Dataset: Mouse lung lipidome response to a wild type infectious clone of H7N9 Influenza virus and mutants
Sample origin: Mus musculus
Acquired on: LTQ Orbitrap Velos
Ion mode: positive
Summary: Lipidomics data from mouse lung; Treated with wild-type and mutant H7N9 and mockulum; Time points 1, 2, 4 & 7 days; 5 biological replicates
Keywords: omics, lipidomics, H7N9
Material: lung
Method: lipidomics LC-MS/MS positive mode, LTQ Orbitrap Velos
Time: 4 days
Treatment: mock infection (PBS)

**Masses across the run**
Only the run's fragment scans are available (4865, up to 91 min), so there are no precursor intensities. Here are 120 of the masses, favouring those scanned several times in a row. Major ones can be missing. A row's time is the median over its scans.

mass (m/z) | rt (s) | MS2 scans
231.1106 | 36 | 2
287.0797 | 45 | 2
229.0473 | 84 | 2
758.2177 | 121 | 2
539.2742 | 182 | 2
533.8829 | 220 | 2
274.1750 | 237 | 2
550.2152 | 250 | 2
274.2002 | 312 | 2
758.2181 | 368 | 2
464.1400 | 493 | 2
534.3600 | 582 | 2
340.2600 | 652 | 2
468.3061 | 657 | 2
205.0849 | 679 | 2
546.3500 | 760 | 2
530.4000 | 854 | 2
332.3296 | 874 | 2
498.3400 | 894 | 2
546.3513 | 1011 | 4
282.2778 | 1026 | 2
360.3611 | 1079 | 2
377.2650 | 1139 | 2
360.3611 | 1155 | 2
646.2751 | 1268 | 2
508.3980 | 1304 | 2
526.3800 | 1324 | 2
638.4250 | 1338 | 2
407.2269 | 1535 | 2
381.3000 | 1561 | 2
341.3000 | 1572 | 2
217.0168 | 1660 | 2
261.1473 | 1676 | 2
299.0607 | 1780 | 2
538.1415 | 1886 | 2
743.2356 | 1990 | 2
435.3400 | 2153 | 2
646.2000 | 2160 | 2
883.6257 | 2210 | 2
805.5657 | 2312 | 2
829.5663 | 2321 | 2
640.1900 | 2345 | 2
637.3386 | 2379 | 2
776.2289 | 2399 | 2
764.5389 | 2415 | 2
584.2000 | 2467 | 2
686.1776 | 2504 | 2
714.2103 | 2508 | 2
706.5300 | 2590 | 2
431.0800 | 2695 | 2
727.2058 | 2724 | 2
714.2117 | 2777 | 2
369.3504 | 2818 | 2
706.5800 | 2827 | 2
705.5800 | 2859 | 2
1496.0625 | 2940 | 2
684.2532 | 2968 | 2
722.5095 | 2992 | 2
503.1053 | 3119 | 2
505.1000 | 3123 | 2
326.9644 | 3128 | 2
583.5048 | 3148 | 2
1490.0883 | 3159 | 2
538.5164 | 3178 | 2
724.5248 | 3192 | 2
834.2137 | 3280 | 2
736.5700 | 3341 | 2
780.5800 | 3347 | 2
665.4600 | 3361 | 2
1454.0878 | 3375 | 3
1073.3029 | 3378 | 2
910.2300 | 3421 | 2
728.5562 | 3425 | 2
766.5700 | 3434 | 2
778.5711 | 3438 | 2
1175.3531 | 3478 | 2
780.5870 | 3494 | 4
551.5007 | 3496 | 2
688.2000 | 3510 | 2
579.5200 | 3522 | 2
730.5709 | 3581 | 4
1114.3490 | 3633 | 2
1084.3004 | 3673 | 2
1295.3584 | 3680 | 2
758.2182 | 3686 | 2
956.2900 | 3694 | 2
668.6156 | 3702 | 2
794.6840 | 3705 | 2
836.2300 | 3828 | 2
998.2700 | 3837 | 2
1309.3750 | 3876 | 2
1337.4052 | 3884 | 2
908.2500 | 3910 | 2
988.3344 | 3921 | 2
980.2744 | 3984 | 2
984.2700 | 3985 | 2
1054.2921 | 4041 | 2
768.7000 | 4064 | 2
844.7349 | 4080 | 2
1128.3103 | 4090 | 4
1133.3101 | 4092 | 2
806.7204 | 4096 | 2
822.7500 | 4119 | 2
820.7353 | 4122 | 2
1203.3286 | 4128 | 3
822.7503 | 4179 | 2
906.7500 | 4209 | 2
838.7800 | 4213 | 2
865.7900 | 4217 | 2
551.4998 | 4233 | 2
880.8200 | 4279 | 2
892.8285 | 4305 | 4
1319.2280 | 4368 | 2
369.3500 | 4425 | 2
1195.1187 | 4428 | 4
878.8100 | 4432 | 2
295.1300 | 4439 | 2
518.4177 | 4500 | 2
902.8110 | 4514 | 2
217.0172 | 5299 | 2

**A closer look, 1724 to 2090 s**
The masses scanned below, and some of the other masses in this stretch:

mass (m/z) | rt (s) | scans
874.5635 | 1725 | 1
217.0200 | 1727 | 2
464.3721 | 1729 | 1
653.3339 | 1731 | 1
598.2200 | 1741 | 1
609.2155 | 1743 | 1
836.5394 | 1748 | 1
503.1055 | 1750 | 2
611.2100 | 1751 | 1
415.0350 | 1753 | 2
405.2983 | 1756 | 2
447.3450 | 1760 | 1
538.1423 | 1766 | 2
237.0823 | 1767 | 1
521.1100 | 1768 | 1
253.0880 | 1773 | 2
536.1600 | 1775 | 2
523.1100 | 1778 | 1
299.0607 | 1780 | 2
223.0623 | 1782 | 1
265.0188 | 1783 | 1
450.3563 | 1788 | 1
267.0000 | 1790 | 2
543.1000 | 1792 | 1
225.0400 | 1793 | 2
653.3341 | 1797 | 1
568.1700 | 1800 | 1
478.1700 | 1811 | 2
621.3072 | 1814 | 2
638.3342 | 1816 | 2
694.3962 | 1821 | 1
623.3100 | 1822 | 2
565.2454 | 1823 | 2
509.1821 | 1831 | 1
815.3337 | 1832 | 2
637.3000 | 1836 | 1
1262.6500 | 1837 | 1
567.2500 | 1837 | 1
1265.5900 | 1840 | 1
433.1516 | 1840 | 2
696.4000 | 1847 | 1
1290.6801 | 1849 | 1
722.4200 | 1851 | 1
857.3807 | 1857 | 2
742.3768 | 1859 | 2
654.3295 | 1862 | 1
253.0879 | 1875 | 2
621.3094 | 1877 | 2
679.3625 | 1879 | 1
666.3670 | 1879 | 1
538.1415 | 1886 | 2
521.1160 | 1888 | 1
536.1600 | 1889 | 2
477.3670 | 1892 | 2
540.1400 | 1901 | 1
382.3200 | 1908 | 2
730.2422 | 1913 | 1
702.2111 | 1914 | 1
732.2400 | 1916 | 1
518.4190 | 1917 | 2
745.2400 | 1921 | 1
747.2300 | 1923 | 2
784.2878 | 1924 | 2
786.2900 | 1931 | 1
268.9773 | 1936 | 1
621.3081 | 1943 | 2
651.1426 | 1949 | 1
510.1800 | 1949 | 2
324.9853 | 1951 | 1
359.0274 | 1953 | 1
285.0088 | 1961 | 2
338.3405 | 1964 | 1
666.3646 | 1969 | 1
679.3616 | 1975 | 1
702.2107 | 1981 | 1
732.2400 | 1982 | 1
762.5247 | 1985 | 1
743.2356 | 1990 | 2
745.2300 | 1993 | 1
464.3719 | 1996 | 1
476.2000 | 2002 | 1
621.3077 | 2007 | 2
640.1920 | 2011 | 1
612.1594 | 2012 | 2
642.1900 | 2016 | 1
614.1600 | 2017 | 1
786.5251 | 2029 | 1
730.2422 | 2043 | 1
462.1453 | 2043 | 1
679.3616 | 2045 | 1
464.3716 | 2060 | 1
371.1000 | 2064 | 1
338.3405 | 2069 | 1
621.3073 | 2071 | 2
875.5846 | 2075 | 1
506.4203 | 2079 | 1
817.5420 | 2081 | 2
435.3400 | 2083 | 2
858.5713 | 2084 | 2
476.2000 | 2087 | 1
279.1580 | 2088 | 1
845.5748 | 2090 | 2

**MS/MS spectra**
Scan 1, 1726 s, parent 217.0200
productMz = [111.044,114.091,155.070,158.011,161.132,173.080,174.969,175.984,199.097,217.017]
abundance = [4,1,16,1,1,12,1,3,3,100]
No formula scored well. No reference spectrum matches.

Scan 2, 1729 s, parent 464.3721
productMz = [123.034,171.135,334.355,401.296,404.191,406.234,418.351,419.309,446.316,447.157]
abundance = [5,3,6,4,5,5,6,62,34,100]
Ion formula probably C28H50NO4+. A better scan would help confirm this. Some main peaks are unassigned, so the spectrum may be mixed.

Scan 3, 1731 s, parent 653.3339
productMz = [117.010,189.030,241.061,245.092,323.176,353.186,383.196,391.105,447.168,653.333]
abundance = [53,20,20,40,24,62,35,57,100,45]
Ion formula probably C34H55O8P2+. (p = 0.57).
Assigned peaks:
653.333 C34H55O8P2+ precursor
447.168 C20H33O7P2+
391.105 C16H25O7P2+
383.196 C20H32O5P+
353.186 C19H30O4P+
323.176 C18H28O3P+
245.092 C11H18O4P+
241.061 C11H14O4P+
189.030 C7H10O4P+

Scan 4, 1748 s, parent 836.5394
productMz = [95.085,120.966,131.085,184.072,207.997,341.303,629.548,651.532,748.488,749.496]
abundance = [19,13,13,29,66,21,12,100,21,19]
Tentatively the lipid PS 40:6 (C46H78NO10P, [M+H]+). (p = 0.68).
Assigned peaks:
748.488 C42H71NO8P+ (loss of C4H8O2)
629.548 C41H73O4+
341.303 C21H41O3+
184.072 C5H15NO4P+
131.085 C10H11+
95.085 C7H11+

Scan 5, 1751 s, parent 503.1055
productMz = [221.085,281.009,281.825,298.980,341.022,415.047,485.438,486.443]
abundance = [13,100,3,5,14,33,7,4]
Reads as siloxane background ion. A better scan would help confirm this. (p = 0.93)

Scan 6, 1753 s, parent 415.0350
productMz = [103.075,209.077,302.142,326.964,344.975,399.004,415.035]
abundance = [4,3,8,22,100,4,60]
Reads as inorganic or metal-containing ion. (p = 0.80)

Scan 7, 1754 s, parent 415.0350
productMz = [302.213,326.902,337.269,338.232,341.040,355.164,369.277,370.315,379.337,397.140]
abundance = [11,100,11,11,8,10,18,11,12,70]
Reads as inorganic or metal-containing ion. A better scan would help confirm this. (p = 0.78)

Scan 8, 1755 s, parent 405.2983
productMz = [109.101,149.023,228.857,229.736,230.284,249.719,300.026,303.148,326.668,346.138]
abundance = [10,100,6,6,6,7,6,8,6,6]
Ion formula probably C25H41O4+. (p = 0.56).
Assigned peaks:
149.023 C8H5O3+
109.101 C8H13+

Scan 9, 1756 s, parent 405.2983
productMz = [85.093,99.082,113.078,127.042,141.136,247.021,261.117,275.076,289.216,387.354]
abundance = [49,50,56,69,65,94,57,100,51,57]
Ion formula probably C25H41O4+. A better scan would help confirm this. Some main peaks are unassigned, so the spectrum may be mixed.

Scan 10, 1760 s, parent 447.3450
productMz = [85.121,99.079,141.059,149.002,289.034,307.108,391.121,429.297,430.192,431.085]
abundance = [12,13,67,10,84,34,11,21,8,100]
Ion formula probably C28H47O4+. A better scan would help confirm this. Some main peaks are unassigned, so the spectrum may be mixed.

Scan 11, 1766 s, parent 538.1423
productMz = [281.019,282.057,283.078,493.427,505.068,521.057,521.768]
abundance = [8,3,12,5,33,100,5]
Reads as siloxane background ion. A better scan would help confirm this. (p = 0.86)

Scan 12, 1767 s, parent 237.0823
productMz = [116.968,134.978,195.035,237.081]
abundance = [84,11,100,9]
Reads as inorganic or metal-containing ion. (p = 0.93)

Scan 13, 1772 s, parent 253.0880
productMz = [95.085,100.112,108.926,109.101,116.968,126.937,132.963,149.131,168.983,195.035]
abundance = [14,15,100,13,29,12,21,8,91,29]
Small ions: 109.101 C8H13+, 95.085 C7H11+. No formula scored well. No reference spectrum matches.

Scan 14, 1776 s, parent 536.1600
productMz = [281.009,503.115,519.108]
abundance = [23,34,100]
Reads as siloxane background ion. A better scan would help confirm this. (p = 0.93)

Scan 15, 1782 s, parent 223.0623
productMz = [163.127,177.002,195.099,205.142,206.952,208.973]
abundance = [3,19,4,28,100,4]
Reads as siloxane background ion. A better scan would help confirm this. (p = 0.93)

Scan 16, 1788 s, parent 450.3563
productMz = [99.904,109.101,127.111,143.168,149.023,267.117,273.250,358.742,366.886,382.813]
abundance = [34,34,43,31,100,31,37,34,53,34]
Ion formula probably C27H48NO4+.

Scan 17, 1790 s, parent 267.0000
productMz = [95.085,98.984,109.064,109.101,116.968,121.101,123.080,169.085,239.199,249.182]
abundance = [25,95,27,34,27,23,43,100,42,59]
No formula scored well. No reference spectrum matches.

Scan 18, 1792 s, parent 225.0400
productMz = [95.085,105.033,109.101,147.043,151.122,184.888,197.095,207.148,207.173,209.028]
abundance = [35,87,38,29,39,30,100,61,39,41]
No formula scored well. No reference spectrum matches.

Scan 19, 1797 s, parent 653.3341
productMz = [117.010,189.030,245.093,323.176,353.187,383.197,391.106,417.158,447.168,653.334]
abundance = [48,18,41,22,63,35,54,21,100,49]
Ion formula probably C34H55O8P2+. (p = 0.57).
Assigned peaks:
653.334 C34H55O8P2+ precursor
447.168 C20H33O7P2+
417.158 C19H31O6P2+
391.106 C16H25O7P2+
383.197 C20H32O5P+
353.187 C19H30O4P+
323.176 C18H28O3P+
245.093 C11H18O4P+
189.030 C7H10O4P+

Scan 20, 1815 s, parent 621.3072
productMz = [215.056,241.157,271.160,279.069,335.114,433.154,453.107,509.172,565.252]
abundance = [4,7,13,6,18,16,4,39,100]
Ion formula C33H51O7P2+; adduct and structure open. A better scan would help confirm this.

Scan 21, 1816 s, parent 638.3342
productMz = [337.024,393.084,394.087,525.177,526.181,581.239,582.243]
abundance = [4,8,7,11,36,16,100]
Ion formula probably C33H54NO7P2+. Another ion of the same compound would help confirm this. Some main peaks are unassigned, so the spectrum may be mixed.

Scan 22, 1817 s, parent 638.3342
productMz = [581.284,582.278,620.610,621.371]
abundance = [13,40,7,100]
Ion formula probably C33H54NO7P2+. Another ion of the same compound would help confirm this. Some main peaks are unassigned, so the spectrum may be mixed.

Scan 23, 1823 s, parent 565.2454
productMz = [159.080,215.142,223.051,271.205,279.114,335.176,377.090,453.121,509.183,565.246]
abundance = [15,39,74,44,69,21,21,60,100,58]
Ion formula probably C29H43O7P2+. (p = 0.58).
Assigned peaks:
565.246 C29H43O7P2+ precursor
509.183 C25H35O7P2+ (loss of C4H8)
453.121 C21H27O7P2+
377.090 C15H23O7P2+
335.176 C19H28O3P+
279.114 C15H20O3P+
271.205 C19H27O+
223.051 C11H12O3P+
215.142 C15H19O+
159.080 C11H11O+

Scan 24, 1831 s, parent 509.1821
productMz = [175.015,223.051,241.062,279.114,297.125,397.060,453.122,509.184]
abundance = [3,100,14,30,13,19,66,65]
Reads as metal adduct ion. (p = 0.66)

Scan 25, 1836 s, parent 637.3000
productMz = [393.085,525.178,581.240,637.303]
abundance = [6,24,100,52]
Neutral losses: C4H8 to 581.240. Tentative formulas, best first: C33H49O10S+ 0.46. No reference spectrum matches.

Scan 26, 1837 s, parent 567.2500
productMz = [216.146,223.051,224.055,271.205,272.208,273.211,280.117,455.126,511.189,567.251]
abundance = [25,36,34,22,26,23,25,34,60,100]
Neutral losses: C4H8 to 511.189. No formula scored well. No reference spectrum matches.

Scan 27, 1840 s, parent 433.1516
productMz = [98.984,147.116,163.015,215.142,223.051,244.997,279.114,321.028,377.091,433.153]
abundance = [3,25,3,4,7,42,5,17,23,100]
Neutral losses: C4H8 to 377.091. Small ions: 147.116 C11H15+. Tentative formulas, best first: C19H31O7P2+ 0.25. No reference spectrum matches.

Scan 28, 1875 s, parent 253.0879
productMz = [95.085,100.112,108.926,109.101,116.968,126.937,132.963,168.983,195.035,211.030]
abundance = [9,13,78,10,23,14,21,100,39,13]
Small ions: 109.101 C8H13+, 95.085 C7H11+. No formula scored well. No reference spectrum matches.

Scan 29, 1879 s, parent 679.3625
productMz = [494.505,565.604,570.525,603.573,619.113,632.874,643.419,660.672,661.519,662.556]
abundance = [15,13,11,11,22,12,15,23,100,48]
Ion formula probably C34H56NaO12+. Some main peaks are unassigned, so the spectrum may be mixed.

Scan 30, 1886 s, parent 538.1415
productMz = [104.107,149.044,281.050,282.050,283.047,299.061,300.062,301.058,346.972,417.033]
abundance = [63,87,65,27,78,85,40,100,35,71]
Small ions: 149.044 C5H9O5+, 104.107 C5H14NO+. No formula scored well. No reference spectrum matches.

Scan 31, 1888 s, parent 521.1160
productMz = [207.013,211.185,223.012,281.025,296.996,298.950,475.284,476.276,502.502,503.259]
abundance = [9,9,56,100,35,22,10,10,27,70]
Ion formula probably C26H26BrN4O3+.

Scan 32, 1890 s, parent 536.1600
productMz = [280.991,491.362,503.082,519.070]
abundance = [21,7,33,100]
Reads as siloxane background ion. A better scan would help confirm this. (p = 0.93)

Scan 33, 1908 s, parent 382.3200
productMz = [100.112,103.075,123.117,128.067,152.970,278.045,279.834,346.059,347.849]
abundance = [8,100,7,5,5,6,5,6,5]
Small ions: 123.117 C9H15+, 103.075 C5H11O2+, 100.112 C6H14N+. No formula scored well. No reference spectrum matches.

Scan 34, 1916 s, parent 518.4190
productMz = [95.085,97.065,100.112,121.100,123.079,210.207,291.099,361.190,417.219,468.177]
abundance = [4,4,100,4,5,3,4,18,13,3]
Small ions: 100.112 C6H14N+. Tentative formulas, best first: C32H56NO4+ 0.18. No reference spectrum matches.

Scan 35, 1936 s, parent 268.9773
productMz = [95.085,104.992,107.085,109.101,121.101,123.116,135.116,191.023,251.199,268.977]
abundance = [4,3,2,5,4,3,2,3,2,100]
No formula scored well. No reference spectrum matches.

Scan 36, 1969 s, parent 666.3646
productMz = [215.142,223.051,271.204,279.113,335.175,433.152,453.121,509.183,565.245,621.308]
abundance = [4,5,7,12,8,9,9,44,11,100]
Neutral losses: C2H7N to 621.308. Tentative formulas, best first: C29H57NNaO14+ 0.17. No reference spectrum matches.

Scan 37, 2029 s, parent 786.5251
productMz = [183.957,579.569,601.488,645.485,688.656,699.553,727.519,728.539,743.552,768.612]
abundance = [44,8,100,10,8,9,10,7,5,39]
Ion formula probably C42H77NO10P+. (p = 0.56).
Assigned peaks:
645.485 C36H70O7P+
579.569 C38H75O3+

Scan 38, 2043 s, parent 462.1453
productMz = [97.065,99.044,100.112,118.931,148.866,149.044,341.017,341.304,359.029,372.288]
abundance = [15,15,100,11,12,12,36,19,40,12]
Reads as siloxane background ion. (p = 0.95)

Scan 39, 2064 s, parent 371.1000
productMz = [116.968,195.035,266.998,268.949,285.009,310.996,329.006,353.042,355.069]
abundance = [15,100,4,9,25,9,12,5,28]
Reads as siloxane background ion. A better scan would help confirm this. (p = 0.93)

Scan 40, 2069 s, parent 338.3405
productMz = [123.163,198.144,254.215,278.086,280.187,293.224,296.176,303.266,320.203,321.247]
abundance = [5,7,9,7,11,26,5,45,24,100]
Ion formula probably C22H44NO+. A better scan would help confirm this. Some main peaks are unassigned, so the spectrum may be mixed.

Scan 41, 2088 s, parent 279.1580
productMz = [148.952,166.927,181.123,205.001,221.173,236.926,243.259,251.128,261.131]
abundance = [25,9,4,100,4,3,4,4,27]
Ion formula C16H23O4+; adduct and structure open. A better scan would help confirm this. Some main peaks are unassigned, so the spectrum may be mixed.

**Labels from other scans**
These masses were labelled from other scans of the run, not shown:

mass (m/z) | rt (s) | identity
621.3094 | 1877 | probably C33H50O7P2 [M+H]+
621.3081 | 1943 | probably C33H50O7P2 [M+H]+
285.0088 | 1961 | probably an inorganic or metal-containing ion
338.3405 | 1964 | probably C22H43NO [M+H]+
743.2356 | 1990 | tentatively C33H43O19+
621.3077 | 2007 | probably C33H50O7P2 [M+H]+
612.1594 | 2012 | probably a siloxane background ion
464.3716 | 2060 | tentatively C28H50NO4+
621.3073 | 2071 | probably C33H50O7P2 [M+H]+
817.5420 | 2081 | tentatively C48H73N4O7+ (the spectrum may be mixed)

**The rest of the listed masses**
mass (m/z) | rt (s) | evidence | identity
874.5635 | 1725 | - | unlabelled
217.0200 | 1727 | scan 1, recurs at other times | unlabelled (perhaps background, or a peak's tail)
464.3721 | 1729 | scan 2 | tentatively C28H50NO4+ (the spectrum may be mixed)
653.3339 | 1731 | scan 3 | tentatively C34H55O8P2+
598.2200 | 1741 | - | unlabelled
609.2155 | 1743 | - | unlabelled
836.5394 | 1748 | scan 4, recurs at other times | tentatively PS 40:6, C46H78NO10P [M+H]+ (perhaps background, or a peak's tail)
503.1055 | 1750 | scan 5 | probably a siloxane background ion
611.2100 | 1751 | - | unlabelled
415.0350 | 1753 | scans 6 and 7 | probably an inorganic or metal-containing ion
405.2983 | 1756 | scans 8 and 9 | tentatively C25H41O4+
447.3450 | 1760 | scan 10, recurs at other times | tentatively C28H47O4+ (the spectrum may be mixed) (perhaps background, or a peak's tail)
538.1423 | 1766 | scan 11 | probably a siloxane background ion
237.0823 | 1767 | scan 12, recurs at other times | probably an inorganic or metal-containing ion (perhaps background, or a peak's tail)
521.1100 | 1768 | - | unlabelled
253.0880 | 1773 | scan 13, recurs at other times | unlabelled (perhaps background, or a peak's tail)
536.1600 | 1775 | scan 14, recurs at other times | probably a siloxane background ion (perhaps background, or a peak's tail)
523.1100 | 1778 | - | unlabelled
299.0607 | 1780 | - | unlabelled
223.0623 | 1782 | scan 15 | probably a siloxane background ion
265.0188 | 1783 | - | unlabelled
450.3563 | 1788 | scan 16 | tentatively C27H48NO4+
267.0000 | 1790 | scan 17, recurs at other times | unlabelled (perhaps background, or a peak's tail)
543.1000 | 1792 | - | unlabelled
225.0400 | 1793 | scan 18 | unlabelled
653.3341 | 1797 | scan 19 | tentatively C34H55O8P2+
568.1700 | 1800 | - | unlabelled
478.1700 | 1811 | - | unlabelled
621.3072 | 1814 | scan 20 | probably C33H51O7P2+
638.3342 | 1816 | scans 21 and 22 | tentatively C33H54NO7P2+ (the spectrum may be mixed)
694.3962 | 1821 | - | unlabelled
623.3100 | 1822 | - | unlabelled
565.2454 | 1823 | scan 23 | tentatively C29H43O7P2+
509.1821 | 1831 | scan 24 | probably a metal adduct ion
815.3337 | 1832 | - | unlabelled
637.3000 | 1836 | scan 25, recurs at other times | unlabelled (perhaps background, or a peak's tail)
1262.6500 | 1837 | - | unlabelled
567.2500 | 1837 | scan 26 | unlabelled
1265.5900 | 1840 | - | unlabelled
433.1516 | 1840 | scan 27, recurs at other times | unlabelled (perhaps background, or a peak's tail)
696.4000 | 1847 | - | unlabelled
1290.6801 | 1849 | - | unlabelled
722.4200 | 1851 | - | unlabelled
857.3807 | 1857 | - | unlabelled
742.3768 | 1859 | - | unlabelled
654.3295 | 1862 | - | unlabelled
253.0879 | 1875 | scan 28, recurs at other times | unlabelled (perhaps background, or a peak's tail)
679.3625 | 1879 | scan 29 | tentatively C34H56NaO12+ (the spectrum may be mixed)
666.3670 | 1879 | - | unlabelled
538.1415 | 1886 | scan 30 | unlabelled
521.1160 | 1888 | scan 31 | tentatively C26H26BrN4O3+
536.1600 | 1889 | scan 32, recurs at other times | probably a siloxane background ion (perhaps background, or a peak's tail)
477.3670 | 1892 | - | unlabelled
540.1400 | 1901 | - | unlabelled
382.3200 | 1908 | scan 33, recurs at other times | unlabelled (perhaps background, or a peak's tail)
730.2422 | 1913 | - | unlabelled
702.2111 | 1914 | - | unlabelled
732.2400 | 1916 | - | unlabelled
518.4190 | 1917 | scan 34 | unlabelled
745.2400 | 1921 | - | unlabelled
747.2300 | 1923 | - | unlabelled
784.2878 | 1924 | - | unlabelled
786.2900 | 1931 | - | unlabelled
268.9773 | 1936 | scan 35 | unlabelled
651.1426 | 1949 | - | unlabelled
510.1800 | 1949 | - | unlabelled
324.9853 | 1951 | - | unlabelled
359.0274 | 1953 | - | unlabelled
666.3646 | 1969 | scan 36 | unlabelled
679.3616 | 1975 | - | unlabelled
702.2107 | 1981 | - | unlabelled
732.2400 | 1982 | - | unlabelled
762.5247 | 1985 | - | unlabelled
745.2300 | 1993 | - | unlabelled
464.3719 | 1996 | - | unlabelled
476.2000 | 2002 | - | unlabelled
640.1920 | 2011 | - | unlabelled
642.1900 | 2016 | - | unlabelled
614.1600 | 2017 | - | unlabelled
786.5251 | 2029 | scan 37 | tentatively C42H77NO10P+
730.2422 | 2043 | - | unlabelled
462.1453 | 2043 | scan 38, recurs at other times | probably a siloxane background ion (perhaps background, or a peak's tail)
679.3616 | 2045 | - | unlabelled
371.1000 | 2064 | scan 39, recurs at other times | probably a siloxane background ion (perhaps background, or a peak's tail)
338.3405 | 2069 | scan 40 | tentatively C22H44NO+ (the spectrum may be mixed)
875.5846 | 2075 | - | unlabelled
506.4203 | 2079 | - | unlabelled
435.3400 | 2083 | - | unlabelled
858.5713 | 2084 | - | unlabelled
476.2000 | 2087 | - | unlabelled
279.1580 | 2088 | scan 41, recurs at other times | probably C16H23O4+ (the spectrum may be mixed) (perhaps background, or a peak's tail)
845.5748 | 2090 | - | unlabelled